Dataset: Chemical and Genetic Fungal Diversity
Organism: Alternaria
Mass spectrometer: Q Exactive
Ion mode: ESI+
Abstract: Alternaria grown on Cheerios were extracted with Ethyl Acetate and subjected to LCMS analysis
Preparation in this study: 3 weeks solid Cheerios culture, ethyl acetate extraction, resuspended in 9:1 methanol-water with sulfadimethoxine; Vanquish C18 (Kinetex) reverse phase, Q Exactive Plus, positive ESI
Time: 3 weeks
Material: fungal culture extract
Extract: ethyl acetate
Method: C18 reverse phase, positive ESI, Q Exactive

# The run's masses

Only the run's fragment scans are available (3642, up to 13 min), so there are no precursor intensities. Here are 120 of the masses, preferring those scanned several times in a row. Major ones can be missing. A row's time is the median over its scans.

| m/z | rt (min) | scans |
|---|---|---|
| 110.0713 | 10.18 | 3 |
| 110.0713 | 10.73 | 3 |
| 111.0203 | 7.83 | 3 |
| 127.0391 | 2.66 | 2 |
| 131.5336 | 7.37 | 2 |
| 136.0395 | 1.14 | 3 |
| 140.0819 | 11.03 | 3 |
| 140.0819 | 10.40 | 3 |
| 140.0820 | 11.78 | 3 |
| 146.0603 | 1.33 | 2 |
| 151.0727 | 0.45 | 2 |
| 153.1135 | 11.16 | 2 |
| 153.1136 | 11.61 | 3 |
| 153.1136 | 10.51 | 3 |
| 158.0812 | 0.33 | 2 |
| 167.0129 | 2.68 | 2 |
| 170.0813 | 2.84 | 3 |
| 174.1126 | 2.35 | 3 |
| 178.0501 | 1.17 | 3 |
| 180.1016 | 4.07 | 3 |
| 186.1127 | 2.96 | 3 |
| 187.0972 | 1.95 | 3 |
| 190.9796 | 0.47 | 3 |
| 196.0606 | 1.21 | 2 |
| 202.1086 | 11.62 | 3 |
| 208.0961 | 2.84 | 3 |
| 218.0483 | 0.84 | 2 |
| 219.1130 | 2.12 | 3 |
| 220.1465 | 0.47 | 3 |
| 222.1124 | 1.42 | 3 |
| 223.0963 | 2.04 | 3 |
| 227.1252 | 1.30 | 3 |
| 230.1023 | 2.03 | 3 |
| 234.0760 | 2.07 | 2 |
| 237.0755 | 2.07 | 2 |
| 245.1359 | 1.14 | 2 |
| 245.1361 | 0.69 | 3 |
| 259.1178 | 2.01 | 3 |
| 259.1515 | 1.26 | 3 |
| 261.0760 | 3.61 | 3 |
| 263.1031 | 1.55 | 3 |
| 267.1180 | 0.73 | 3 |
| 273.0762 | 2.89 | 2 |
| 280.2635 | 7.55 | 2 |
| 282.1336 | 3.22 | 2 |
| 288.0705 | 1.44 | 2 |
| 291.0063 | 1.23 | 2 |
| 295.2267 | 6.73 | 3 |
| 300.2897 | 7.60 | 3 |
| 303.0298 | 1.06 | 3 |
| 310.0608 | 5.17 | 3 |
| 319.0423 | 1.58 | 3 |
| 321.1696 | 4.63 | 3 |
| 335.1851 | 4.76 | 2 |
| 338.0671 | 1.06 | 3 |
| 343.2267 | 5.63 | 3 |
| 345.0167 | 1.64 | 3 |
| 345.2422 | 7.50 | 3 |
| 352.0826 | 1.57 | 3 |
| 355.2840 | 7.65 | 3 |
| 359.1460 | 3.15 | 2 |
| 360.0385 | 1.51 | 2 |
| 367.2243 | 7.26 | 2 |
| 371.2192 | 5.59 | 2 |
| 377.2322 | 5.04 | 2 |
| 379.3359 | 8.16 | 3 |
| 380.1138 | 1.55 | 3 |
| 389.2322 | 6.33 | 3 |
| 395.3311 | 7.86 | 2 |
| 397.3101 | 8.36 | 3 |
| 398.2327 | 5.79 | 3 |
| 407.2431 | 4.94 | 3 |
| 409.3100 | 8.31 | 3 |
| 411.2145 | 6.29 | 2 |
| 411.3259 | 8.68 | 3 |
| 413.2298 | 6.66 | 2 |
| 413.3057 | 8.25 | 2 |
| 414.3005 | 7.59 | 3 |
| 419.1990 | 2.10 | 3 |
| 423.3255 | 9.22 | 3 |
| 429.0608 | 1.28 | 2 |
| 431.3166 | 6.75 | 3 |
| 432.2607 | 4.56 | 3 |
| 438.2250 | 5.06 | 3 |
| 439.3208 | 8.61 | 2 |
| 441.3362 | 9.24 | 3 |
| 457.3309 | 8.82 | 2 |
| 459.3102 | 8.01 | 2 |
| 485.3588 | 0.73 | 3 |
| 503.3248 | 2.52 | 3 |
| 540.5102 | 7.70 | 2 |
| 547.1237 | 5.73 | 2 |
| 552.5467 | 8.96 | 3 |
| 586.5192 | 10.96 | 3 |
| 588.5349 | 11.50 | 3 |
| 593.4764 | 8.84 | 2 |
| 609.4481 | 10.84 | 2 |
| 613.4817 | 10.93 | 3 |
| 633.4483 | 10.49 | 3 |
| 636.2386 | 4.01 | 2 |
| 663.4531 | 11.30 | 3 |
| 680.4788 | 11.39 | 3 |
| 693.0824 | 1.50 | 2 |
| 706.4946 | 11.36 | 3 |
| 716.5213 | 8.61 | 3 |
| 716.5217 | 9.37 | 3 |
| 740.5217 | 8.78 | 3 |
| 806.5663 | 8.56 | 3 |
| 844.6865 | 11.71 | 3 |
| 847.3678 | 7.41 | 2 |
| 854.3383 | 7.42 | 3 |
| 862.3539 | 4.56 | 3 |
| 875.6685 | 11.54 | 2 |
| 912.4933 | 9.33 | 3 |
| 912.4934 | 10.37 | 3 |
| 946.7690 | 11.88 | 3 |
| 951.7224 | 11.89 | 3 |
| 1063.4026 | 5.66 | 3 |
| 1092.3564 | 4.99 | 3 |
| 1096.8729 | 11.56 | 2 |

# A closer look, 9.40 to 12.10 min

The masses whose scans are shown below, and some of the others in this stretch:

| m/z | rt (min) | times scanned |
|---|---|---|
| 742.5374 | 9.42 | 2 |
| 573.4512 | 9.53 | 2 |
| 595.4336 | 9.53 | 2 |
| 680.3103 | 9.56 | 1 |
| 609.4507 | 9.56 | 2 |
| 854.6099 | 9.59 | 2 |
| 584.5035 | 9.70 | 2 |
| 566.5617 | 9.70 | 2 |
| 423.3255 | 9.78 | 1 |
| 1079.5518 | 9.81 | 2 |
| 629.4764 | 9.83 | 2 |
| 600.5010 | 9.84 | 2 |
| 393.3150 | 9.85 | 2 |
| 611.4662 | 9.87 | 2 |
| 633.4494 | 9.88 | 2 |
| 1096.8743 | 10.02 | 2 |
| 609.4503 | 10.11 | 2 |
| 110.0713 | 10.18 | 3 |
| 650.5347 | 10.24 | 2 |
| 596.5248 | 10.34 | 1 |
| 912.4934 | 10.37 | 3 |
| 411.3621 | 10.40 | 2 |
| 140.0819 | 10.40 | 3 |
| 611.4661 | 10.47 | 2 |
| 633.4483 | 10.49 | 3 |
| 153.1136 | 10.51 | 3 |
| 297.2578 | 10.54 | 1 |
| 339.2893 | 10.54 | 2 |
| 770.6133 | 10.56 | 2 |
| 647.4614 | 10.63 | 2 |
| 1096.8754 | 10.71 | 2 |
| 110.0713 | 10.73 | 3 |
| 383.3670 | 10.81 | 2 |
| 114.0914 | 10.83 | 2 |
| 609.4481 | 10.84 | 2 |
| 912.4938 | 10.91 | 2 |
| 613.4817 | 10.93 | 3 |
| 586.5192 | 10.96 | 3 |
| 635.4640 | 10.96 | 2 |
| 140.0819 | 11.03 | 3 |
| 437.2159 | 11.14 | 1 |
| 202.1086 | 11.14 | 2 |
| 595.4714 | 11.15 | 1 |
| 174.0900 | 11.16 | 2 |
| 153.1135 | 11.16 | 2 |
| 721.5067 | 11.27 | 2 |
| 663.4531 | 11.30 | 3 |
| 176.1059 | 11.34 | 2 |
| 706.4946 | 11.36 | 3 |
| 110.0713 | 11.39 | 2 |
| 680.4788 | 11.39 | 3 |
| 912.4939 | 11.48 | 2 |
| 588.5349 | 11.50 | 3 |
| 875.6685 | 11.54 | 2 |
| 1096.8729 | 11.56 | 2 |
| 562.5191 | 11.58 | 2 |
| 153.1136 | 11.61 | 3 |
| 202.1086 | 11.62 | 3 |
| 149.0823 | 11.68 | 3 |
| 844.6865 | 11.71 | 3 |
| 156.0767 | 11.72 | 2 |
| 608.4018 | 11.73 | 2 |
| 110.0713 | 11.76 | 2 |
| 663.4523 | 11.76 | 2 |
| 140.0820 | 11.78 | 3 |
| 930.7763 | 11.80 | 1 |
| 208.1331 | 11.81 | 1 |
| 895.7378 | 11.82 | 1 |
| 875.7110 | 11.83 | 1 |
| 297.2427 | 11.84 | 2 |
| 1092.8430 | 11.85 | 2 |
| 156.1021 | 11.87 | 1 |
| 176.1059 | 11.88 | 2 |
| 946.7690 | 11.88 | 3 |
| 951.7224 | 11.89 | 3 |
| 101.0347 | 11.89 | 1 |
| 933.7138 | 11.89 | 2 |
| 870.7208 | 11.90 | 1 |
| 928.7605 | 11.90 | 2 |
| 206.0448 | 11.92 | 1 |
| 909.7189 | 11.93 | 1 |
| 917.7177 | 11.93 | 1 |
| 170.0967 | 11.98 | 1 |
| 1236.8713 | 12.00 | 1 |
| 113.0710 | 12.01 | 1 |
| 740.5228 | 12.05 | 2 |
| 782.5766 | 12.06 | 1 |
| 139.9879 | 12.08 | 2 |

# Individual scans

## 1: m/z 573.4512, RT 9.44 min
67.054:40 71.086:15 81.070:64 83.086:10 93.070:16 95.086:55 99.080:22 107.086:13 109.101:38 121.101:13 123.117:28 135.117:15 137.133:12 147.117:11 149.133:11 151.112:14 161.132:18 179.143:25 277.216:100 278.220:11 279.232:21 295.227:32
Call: Tentative composition C36H61O5+.
Peak formulas, by exact mass: 67.054 C5H7+; 71.086 C5H11+; 81.070 C6H9+; 83.086 C6H11+; 93.070 C7H9+; 95.086 C7H11+; 99.080 C6H11O+; 107.086 C8H11+; 109.101 C8H13+; 121.101 C9H13+; 123.117 C9H15+; 135.117 C10H15+; 137.133 C10H17+; 147.117 C11H15+; 149.133 C11H17+; 151.112 C10H15O+; 161.132 C12H17+; 179.143 C12H19O+; 277.216 C18H29O2+; 279.232 C18H31O2+; 295.227 C18H31O3+

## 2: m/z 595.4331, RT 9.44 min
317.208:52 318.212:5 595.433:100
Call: Ion C36H60NaO5+, likely [M+Na]+ of C36H60O5; structure open.
Peak formulas, by exact mass: 317.208 C18H30NaO3+; 595.433 precursor

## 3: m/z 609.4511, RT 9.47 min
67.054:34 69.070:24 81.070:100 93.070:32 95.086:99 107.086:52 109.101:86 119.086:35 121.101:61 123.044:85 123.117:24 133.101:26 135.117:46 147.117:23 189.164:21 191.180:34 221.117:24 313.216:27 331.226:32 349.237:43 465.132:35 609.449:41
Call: Tentative composition C39H61O5+. This scan alone may not settle the call.
Peak formulas, by exact mass: 67.054 C5H7+; 69.070 C5H9+; 81.070 C6H9+; 93.070 C7H9+; 95.086 C7H11+; 107.086 C8H11+; 109.101 C8H13+; 119.086 C9H11+; 121.101 C9H13+; 123.044 C7H7O2+; 123.117 C9H15+; 133.101 C10H13+; 135.117 C10H15+; 147.117 C11H15+; 189.164 C14H21+; 191.180 C14H23+; 221.117 C13H17O3+; 313.216 C21H29O2+; 331.226 C21H31O3+; 349.237 C21H33O4+; 609.449 precursor

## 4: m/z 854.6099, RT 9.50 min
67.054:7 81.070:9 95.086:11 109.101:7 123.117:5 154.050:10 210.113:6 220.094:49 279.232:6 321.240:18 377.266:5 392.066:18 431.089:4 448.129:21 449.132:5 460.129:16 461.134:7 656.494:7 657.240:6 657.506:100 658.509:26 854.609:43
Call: Small ions: 154.050 C7H8NO3+, 109.101 C8H13+, 95.086 C7H11+, 81.070 C6H9+, 67.054 C5H7+. No confident formula. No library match.

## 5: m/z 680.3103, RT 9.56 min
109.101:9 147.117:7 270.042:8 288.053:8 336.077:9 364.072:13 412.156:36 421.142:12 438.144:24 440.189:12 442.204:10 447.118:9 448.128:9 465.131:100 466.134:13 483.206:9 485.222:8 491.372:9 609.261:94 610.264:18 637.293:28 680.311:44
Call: Small ions: 147.117 C11H15+, 109.101 C8H13+. No confident formula. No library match.

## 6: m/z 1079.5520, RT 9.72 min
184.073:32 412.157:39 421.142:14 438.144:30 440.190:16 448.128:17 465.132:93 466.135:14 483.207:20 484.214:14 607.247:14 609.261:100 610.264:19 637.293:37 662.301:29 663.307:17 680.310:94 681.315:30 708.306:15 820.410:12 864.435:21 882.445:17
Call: No confident formula. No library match.

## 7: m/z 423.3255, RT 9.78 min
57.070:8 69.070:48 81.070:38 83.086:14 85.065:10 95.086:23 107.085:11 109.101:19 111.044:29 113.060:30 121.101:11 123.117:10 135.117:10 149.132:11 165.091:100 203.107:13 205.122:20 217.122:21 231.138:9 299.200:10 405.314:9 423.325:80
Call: Composition C29H43O2+; not identified further.
Peak formulas, by exact mass: 57.070 C4H9+; 69.070 C5H9+; 81.070 C6H9+; 83.086 C6H11+; 85.065 C5H9O+; 95.086 C7H11+; 107.085 C8H11+; 109.101 C8H13+; 111.044 C6H7O2+; 113.060 C6H9O2+; 121.101 C9H13+; 123.117 C9H15+; 135.117 C10H15+; 149.132 C11H17+; 165.091 C10H13O2+; 203.107 C13H15O2+; 205.122 C13H17O2+; 217.122 C14H17O2+; 231.138 C15H19O2+ (loss of C14H24); 299.200 C20H27O2+ (loss of C9H16); 405.314 C29H41O+ (loss of H2O); 423.325 precursor

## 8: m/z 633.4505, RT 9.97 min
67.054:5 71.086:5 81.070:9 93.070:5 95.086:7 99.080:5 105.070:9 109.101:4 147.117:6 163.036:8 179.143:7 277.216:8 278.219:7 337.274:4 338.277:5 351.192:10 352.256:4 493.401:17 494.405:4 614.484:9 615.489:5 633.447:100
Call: Tentative composition C39H62NaO5+.
Peak formulas, by exact mass: 67.054 C5H7+; 71.086 C5H11+; 81.070 C6H9+; 93.070 C7H9+; 95.086 C7H11+; 99.080 C6H11O+; 105.070 C8H9+; 109.101 C8H13+; 147.117 C11H15+; 163.036 C7H8NaO3+; 179.143 C12H19O+; 277.216 C18H29O2+; 337.274 C21H37O3+; 351.192 C21H28NaO3+; 493.401 C32H54NaO2+ (loss of C7H8O3); 633.447 precursor

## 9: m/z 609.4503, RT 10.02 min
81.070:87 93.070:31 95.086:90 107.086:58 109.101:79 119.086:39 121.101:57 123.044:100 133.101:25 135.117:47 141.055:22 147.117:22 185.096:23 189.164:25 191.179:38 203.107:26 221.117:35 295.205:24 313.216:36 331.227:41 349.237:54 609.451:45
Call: C39H61O5+ fits the precursor's mass; [M+H]+ of C39H60O5. Structure not assigned.
Peak formulas, by exact mass: 81.070 C6H9+; 93.070 C7H9+; 95.086 C7H11+; 107.086 C8H11+; 109.101 C8H13+; 119.086 C9H11+; 121.101 C9H13+; 123.044 C7H7O2+; 133.101 C10H13+; 135.117 C10H15+; 141.055 C7H9O3+; 147.117 C11H15+; 185.096 C13H13O+; 189.164 C14H21+; 191.179 C14H23+; 203.107 C13H15O2+; 221.117 C13H17O3+; 295.205 C21H27O+; 313.216 C21H29O2+; 331.227 C21H31O3+; 349.237 C21H33O4+; 609.451 precursor

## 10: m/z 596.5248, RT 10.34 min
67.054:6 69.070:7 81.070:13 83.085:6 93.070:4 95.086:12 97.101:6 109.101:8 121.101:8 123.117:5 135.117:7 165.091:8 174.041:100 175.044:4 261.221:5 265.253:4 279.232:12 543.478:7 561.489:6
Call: Composition C36H70NO5+; not identified further.
Peak formulas, by exact mass: 67.054 C5H7+; 69.070 C5H9+; 81.070 C6H9+; 83.085 C6H11+; 93.070 C7H9+; 95.086 C7H11+; 97.101 C7H13+; 109.101 C8H13+; 121.101 C9H13+; 123.117 C9H15+; 135.117 C10H15+; 165.091 C10H13O2+; 174.041 C6H8NO5+; 261.221 C18H29O+; 265.253 C18H33O+; 279.232 C18H31O2+; 543.478 C36H63O3+ (loss of 2 H2O + NH3); 561.489 C36H65O4+ (loss of H2O + NH3)

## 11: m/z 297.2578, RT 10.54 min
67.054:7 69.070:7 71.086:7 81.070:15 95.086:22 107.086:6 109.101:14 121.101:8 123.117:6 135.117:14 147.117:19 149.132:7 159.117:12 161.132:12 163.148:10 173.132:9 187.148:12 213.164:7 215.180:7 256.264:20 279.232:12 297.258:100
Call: Composition C22H33+; not identified further.
Peak formulas, by exact mass: 67.054 C5H7+; 69.070 C5H9+; 71.086 C5H11+; 81.070 C6H9+; 95.086 C7H11+; 107.086 C8H11+ (loss of C14H22); 109.101 C8H13+ (loss of C14H20); 121.101 C9H13+ (loss of C13H20); 123.117 C9H15+ (loss of C13H18); 135.117 C10H15+ (loss of C12H18); 147.117 C11H15+ (loss of C11H18); 149.132 C11H17+ (loss of C11H16); 159.117 C12H15+ (loss of C10H18); 161.132 C12H17+ (loss of C10H16); 163.148 C12H19+ (loss of C10H14); 173.132 C13H17+ (loss of C9H16); 187.148 C14H19+ (loss of C8H14); 213.164 C16H21+ (loss of C6H12); 215.180 C16H23+ (loss of C6H10); 297.258 precursor

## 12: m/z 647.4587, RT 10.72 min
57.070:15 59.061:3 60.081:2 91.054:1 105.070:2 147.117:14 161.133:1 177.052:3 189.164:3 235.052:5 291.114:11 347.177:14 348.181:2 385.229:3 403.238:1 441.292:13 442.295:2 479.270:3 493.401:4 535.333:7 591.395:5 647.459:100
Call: Ion C42H64O3P+, likely [M+H]+ of C42H63O3P; structure open. Likely class: Benzene and substituted derivatives.
Peak formulas, by exact mass: 57.070 C4H9+; 91.054 C7H7+; 105.070 C8H9+; 147.117 C11H15+; 161.133 C12H17+; 189.164 C14H21+; 235.052 C12H12O3P+; 291.114 C16H20O3P+; 347.177 C20H28O3P+; 479.270 C30H40O3P+ (loss of C12H24); 535.333 C34H48O3P+ (loss of C8H16); 591.395 C38H56O3P+ (loss of C4H8); 647.459 precursor

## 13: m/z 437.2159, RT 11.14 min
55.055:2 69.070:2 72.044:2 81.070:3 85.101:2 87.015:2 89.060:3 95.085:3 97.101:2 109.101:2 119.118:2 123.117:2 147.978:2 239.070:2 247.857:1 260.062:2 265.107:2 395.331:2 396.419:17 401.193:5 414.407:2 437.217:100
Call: Composition C22H30N4NaO4+; not identified further. This ion alone may not settle the call.

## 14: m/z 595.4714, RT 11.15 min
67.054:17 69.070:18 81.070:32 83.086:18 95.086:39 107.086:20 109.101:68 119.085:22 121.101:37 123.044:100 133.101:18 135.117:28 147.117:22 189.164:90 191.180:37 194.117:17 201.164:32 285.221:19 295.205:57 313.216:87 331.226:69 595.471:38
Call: Tentative composition C39H63O4+.
Peak formulas, by exact mass: 67.054 C5H7+; 69.070 C5H9+; 81.070 C6H9+; 83.086 C6H11+; 95.086 C7H11+; 107.086 C8H11+; 109.101 C8H13+; 119.085 C9H11+; 121.101 C9H13+; 123.044 C7H7O2+; 133.101 C10H13+; 135.117 C10H15+; 147.117 C11H15+; 189.164 C14H21+; 191.180 C14H23+; 201.164 C15H21+; 285.221 C20H29O+; 295.205 C21H27O+; 313.216 C21H29O2+; 331.226 C21H31O3+; 595.471 precursor

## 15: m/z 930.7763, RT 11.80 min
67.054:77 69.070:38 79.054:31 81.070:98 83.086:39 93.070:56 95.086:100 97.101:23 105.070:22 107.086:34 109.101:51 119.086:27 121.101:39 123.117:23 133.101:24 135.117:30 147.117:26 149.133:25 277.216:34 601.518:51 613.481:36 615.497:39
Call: Ion C57H104NO8+, likely [M+NH4]+ of C57H100O8; structure open.
Peak formulas, by exact mass: 67.054 C5H7+; 69.070 C5H9+; 79.054 C6H7+; 81.070 C6H9+; 83.086 C6H11+; 93.070 C7H9+; 95.086 C7H11+; 97.101 C7H13+; 105.070 C8H9+; 107.086 C8H11+; 109.101 C8H13+; 119.086 C9H11+; 121.101 C9H13+; 123.117 C9H15+; 133.101 C10H13+; 135.117 C10H15+; 147.117 C11H15+; 149.133 C11H17+; 277.216 C18H29O2+; 601.518 C39H69O4+; 613.481 C39H65O5+; 615.497 C39H67O5+

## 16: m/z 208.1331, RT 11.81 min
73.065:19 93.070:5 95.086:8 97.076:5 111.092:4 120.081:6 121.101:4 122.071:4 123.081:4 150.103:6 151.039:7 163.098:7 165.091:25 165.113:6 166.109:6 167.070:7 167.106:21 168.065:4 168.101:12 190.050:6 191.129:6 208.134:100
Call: Tentative composition C12H18NO2+.
Peak formulas, by exact mass: 73.065 C4H9O+ (loss of C8H9NO); 93.070 C7H9+ (loss of C5H9NO2); 95.086 C7H11+ (loss of C5H7NO2); 120.081 C8H10N+ (loss of C4H8O2); 121.101 C9H13+ (loss of C3H5NO2); 123.081 C8H11O+ (loss of C4H7NO); 165.091 C10H13O2+ (loss of C2H5N); 167.106 C10H15O2+ (loss of C2H3N); 168.101 C9H14NO2+ (loss of C3H4); 208.134 precursor

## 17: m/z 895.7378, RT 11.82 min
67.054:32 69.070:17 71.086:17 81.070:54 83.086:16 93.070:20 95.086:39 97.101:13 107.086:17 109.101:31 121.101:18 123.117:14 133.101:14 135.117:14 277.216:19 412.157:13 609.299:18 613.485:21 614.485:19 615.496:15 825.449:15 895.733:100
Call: Comes out with scan 15, and the two masses fit one molecule, C57H100O8, as [M+NH4]+ there and [M+H-H2O]+ here. Without that clue: Tentative composition C55H100NaO7+.
Peak formulas, by exact mass: 67.054 C5H7+; 69.070 C5H9+; 71.086 C5H11+; 81.070 C6H9+; 83.086 C6H11+; 93.070 C7H9+; 95.086 C7H11+; 97.101 C7H13+; 107.086 C8H11+; 109.101 C8H13+; 121.101 C9H13+; 123.117 C9H15+; 133.101 C10H13+; 135.117 C10H15+; 277.216 C18H29O2+; 613.485 C39H65O5+; 895.733 precursor

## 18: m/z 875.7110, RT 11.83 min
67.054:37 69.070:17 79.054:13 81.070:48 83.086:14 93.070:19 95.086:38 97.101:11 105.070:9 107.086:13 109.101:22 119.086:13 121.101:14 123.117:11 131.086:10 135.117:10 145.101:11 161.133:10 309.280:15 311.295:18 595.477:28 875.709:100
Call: Small ions: 161.133 C12H17+, 145.101 C11H13+, 135.117 C10H15+, 131.086 C10H11+, 123.117 C9H15+, 121.101 C9H13+, 119.086 C9H11+, 109.101 C8H13+, 107.086 C8H11+, 105.070 C8H9+, 97.101 C7H13+, 95.086 C7H11+, 93.070 C7H9+, 83.086 C6H11+, 81.070 C6H9+, 79.054 C6H7+, 69.070 C5H9+, 67.054 C5H7+. No confident formula. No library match.

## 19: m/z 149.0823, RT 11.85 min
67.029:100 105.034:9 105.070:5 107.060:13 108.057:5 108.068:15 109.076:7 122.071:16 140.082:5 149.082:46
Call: Ion C7H9N4+, likely [M+H]+ of C7H8N4; structure open.
Peak formulas, by exact mass: 67.029 C3H3N2+ (loss of C4H6N2); 107.060 C6H7N2+ (loss of CH2N2); 108.057 C5H6N3+ (loss of C2H3N); 108.068 C6H8N2+•; 109.076 C6H9N2+ (loss of CN2); 122.071 C6H8N3+ (loss of HCN); 149.082 precursor
Ranked candidates for C7H8N4 [M+H]+: (4,6-Dimethylpyrimidin-2-yl)cyanamide, Cc1cc(C)nc(NC#N)n1 18%; (2,6-dimethylpyrimidin-4-yl)cyanamide, Cc1cc(NC#N)nc(C)n1 10%; 5,7-dimethyl-[1,2,4]triazolo[1,5-a]pyrimidine, Cc1cc(C)n2ncnc2n1 6%; none of these 66%

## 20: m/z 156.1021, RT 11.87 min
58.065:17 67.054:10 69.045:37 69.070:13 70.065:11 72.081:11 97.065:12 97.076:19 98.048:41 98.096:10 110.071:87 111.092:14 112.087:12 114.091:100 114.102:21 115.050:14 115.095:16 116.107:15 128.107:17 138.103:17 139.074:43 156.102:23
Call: Ion C8H14NO2+, likely [M+H]+ of C8H13NO2; structure open.

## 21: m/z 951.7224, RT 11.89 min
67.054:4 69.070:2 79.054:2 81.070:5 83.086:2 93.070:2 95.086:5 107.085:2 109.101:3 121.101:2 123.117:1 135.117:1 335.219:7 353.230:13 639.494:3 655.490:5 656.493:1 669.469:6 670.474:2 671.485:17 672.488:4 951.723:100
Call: Tentative composition C57H100NaO9+.
Peak formulas, by exact mass: 67.054 C5H7+; 69.070 C5H9+; 79.054 C6H7+; 81.070 C6H9+; 83.086 C6H11+; 93.070 C7H9+; 95.086 C7H11+; 107.085 C8H11+; 109.101 C8H13+; 121.101 C9H13+; 123.117 C9H15+; 135.117 C10H15+; 335.219 C18H32NaO4+; 353.230 C18H34NaO5+; 639.494 C39H68NaO5+; 655.490 C39H68NaO6+; 669.469 C39H66NaO7+; 671.485 C39H68NaO7+; 951.723 precursor

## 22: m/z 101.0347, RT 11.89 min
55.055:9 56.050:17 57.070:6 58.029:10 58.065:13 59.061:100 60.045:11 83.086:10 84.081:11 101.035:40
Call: Ion C3H5N2O2+, likely [M+H]+ of C3H4N2O2; structure open. Some main peaks are unassigned, so the spectrum may be mixed.

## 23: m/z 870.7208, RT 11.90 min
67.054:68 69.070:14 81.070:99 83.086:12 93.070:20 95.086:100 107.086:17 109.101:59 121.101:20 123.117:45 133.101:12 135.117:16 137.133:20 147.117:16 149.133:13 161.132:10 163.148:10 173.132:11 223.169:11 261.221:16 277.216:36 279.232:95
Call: Small ions: 173.132 C13H17+, 163.148 C12H19+, 161.132 C12H17+, 149.133 C11H17+, 147.117 C11H15+, 137.133 C10H17+, 135.117 C10H15+, 133.101 C10H13+, 123.117 C9H15+, 121.101 C9H13+, 109.101 C8H13+, 107.086 C8H11+, 95.086 C7H11+, 93.070 C7H9+, 83.086 C6H11+, 81.070 C6H9+, 69.070 C5H9+, 67.054 C5H7+. No confident formula. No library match.

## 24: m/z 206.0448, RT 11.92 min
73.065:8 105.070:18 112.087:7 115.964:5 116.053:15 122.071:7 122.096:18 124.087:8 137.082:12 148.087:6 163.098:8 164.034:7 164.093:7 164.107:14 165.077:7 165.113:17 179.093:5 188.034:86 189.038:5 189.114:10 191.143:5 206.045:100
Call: Tentative composition C10H8NO4+. This scan alone may not settle the call.

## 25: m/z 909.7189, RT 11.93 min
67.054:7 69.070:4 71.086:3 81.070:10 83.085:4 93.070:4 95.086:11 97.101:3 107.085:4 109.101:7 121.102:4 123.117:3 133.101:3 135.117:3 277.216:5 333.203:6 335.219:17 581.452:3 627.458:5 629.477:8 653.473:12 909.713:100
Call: Tentative composition C55H98NaO8+.
Peak formulas, by exact mass: 67.054 C5H7+; 69.070 C5H9+; 71.086 C5H11+; 81.070 C6H9+; 83.085 C6H11+; 93.070 C7H9+; 95.086 C7H11+; 97.101 C7H13+; 107.085 C8H11+; 109.101 C8H13+; 121.102 C9H13+; 123.117 C9H15+; 133.101 C10H13+; 135.117 C10H15+; 277.216 C18H29O2+; 333.203 C18H30NaO4+; 335.219 C18H32NaO4+; 581.452 C36H62NaO4+; 627.458 C37H64NaO6+; 909.713 precursor

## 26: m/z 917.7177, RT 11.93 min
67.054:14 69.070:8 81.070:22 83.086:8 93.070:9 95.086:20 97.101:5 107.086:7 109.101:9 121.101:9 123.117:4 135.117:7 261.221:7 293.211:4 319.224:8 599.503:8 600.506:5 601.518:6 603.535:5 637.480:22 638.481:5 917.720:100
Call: Tentative composition C57H98NaO7+.
Peak formulas, by exact mass: 67.054 C5H7+; 69.070 C5H9+; 81.070 C6H9+; 83.086 C6H11+; 93.070 C7H9+; 95.086 C7H11+; 97.101 C7H13+; 107.086 C8H11+; 109.101 C8H13+; 121.101 C9H13+; 123.117 C9H15+; 135.117 C10H15+; 261.221 C18H29O+; 293.211 C18H29O3+; 319.224 C18H32NaO3+; 599.503 C39H67O4+; 603.535 C39H71O4+; 637.480 C39H66NaO5+; 917.720 precursor

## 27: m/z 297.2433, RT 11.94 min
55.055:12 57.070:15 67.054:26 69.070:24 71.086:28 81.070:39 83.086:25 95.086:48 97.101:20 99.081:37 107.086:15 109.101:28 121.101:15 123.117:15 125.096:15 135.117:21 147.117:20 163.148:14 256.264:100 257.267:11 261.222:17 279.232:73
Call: Composition C18H33O3+; not identified further.
Peak formulas, by exact mass: 55.055 C4H7+; 57.070 C4H9+; 67.054 C5H7+; 69.070 C5H9+; 71.086 C5H11+; 81.070 C6H9+; 83.086 C6H11+; 95.086 C7H11+; 97.101 C7H13+; 99.081 C6H11O+ (loss of C12H22O2); 107.086 C8H11+ (loss of C10H22O3); 109.101 C8H13+ (loss of C10H20O3); 121.101 C9H13+ (loss of C9H20O3); 123.117 C9H15+ (loss of C9H18O3); 125.096 C8H13O+ (loss of C10H20O2); 135.117 C10H15+ (loss of C8H18O3); 147.117 C11H15+; 163.148 C12H19+ (loss of C6H14O3); 261.222 C18H29O+ (loss of 2 H2O); 279.232 C18H31O2+ (loss of H2O)

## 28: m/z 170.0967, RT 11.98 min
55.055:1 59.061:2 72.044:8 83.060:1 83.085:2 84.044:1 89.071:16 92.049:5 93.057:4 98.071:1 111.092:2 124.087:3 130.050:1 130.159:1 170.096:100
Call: Composition C12H12N+; not identified further.

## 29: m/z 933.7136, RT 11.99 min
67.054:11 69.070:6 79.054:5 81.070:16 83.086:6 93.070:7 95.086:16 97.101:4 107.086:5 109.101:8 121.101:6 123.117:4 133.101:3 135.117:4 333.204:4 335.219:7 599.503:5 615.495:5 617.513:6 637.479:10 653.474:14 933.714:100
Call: Tentative composition C57H98NaO8+.
Peak formulas, by exact mass: 67.054 C5H7+; 69.070 C5H9+; 79.054 C6H7+; 81.070 C6H9+; 83.086 C6H11+; 93.070 C7H9+; 95.086 C7H11+; 97.101 C7H13+; 107.086 C8H11+; 109.101 C8H13+; 121.101 C9H13+; 123.117 C9H15+; 133.101 C10H13+; 135.117 C10H15+; 333.204 C18H30NaO4+; 335.219 C18H32NaO4+; 615.495 C37H68NaO5+; 637.479 C39H66NaO5+; 653.474 C39H66NaO6+; 933.714 precursor

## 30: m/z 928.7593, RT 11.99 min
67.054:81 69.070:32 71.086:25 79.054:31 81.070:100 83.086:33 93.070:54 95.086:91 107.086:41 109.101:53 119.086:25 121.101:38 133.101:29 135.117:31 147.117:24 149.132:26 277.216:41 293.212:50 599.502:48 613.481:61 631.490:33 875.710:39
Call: Tentative composition C57H102NO8+.
Peak formulas, by exact mass: 67.054 C5H7+; 69.070 C5H9+; 71.086 C5H11+; 79.054 C6H7+; 81.070 C6H9+; 83.086 C6H11+; 93.070 C7H9+; 95.086 C7H11+; 107.086 C8H11+; 109.101 C8H13+; 119.086 C9H11+; 121.101 C9H13+; 133.101 C10H13+; 135.117 C10H15+; 147.117 C11H15+; 149.132 C11H17+; 277.216 C18H29O2+; 293.212 C18H29O3+; 599.502 C39H67O4+; 613.481 C39H65O5+; 875.710 C57H95O6+ (loss of 2 H2O + NH3)

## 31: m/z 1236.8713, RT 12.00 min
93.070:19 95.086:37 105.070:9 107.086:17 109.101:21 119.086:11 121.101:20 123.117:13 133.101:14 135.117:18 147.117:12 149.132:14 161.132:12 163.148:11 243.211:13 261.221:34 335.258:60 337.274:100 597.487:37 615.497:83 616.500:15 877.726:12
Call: Small ions: 163.148 C12H19+, 161.132 C12H17+, 149.132 C11H17+, 147.117 C11H15+, 135.117 C10H15+, 133.101 C10H13+, 123.117 C9H15+, 121.101 C9H13+, 119.086 C9H11+, 109.101 C8H13+, 107.086 C8H11+, 105.070 C8H9+, 95.086 C7H11+, 93.070 C7H9+. No confident formula. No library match.

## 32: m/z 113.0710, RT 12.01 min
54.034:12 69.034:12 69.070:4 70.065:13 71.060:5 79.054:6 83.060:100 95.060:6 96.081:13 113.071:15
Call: Ion C5H9N2O+, likely [M+H]+ of C5H8N2O; structure open.
Peak formulas, by exact mass: 54.034 C3H4N+ (loss of C2H5NO); 69.034 C4H5O+ (loss of CH4N2); 70.065 C4H8N+ (loss of HNCO); 71.060 C3H7N2+ (loss of C2H2O); 83.060 C4H7N2+ (loss of CH2O); 95.060 C5H7N2+ (loss of H2O); 113.071 precursor

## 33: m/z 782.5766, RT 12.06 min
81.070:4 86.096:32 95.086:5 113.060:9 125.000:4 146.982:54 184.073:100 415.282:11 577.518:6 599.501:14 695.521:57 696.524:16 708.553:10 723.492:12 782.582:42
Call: Small ions: 113.060 C6H9O2+, 95.086 C7H11+, 86.096 C5H12N+. No confident formula. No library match.

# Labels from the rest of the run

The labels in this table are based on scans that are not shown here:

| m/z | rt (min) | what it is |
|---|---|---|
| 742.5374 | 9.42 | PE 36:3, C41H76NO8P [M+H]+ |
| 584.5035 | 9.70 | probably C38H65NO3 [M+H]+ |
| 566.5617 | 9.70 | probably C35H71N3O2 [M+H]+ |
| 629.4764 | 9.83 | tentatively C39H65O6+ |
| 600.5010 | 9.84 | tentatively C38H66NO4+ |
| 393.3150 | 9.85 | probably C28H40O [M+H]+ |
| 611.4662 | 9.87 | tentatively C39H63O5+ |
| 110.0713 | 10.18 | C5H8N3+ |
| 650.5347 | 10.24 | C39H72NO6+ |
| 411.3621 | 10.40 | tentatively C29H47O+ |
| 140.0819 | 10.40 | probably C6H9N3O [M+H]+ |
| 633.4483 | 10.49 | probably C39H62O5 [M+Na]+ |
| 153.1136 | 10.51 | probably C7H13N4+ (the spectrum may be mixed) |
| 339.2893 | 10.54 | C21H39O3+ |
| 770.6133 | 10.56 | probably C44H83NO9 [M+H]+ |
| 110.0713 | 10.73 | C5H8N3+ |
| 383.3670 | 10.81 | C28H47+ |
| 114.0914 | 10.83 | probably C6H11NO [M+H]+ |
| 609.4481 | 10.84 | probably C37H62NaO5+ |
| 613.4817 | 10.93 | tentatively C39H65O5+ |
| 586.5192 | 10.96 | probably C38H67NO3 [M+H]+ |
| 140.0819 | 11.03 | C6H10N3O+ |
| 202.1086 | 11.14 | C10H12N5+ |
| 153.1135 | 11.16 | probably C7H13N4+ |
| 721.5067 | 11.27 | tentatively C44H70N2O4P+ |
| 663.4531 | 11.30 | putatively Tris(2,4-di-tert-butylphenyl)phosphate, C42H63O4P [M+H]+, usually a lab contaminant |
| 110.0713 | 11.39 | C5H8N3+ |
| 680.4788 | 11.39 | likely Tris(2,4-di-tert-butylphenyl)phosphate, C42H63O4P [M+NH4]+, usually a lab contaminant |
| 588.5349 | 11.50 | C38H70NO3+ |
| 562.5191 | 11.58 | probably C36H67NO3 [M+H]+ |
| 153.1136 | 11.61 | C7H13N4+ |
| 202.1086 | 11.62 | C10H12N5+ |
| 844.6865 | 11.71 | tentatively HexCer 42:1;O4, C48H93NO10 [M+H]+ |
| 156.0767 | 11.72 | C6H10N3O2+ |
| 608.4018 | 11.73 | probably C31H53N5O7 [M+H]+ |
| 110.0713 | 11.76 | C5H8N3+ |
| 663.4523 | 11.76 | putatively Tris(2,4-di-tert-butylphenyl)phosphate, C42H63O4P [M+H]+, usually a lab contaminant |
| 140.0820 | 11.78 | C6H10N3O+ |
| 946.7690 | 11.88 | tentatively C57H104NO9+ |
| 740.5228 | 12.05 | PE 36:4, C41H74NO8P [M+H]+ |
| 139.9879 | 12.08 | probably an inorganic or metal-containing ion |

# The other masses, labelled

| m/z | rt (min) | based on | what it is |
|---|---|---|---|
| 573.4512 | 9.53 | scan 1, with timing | probably [M+H]+ of the molecule that gives 595.4336 (C36H60O5) |
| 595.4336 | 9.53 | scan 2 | probably C36H60O5 [M+Na]+ |
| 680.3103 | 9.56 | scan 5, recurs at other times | not assigned (perhaps background, or a peak's tail) |
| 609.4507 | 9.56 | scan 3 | tentatively C39H61O5+ |
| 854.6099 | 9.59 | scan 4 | not assigned |
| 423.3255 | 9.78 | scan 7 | C29H43O2+ |
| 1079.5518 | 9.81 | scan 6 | not assigned |
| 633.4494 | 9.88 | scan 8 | tentatively C39H62NaO5+ |
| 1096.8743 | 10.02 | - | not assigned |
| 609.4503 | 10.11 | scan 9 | probably C39H60O5 [M+H]+ |
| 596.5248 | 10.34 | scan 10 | C36H70NO5+ |
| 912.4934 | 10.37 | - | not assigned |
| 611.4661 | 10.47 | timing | probably [M+H]+ of the molecule that gives 633.4483 (C39H62O5) |
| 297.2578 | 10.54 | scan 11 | C22H33+ |
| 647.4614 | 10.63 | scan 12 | probably C42H63O3P [M+H]+ |
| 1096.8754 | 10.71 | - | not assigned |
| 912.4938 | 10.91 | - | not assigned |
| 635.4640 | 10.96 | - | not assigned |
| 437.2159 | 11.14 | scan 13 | probably C22H30N4NaO4+ |
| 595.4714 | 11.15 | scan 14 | tentatively C39H63O4+ |
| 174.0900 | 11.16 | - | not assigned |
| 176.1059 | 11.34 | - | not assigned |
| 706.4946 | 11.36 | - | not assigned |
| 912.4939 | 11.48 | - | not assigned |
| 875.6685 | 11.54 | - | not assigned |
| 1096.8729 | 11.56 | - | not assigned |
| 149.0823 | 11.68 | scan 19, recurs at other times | probably C7H8N4 [M+H]+ (perhaps background, or a peak's tail) |
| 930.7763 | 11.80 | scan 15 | probably C57H100O8 [M+NH4]+ |
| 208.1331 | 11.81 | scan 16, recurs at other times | tentatively C12H18NO2+ (perhaps background, or a peak's tail) |
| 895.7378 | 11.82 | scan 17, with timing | tentatively C55H100NaO7+, though it may just be [M+H-H2O]+ of the molecule that gives 930.7763 (C57H100O8) |
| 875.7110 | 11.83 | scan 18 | not assigned |
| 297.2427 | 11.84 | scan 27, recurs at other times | C18H33O3+ (perhaps background, or a peak's tail) |
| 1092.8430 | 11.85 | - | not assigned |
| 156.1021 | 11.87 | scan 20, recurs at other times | probably C8H13NO2 [M+H]+ (perhaps background, or a peak's tail) |
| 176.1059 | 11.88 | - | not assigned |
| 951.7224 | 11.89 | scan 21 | tentatively C57H100NaO9+ |
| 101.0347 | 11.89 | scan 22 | probably C3H4N2O2 [M+H]+ (the spectrum may be mixed) |
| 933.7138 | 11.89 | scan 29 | tentatively C57H98NaO8+ |
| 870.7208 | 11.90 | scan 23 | not assigned |
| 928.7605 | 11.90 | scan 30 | tentatively C57H102NO8+ |
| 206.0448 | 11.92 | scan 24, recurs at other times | tentatively C10H8NO4+ (perhaps background, or a peak's tail) |
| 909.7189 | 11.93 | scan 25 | tentatively C55H98NaO8+ |
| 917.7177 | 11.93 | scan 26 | tentatively C57H98NaO7+ |
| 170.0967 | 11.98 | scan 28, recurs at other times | probably C12H12N+ (perhaps background, or a peak's tail) |
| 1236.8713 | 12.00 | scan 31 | not assigned |
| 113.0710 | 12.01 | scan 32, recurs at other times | probably C5H8N2O [M+H]+ (perhaps background, or a peak's tail) |
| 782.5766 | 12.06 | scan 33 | not assigned |

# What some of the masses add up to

- At 9.53 min, 2 masses probably come from one molecule, C36H60O5: 595.4336 [M+Na]+ and 573.4512 [M+H]+.
- At 10.49 min, 2 masses probably come from one molecule, C39H62O5: 633.4483 [M+Na]+ and 611.4661 [M+H]+.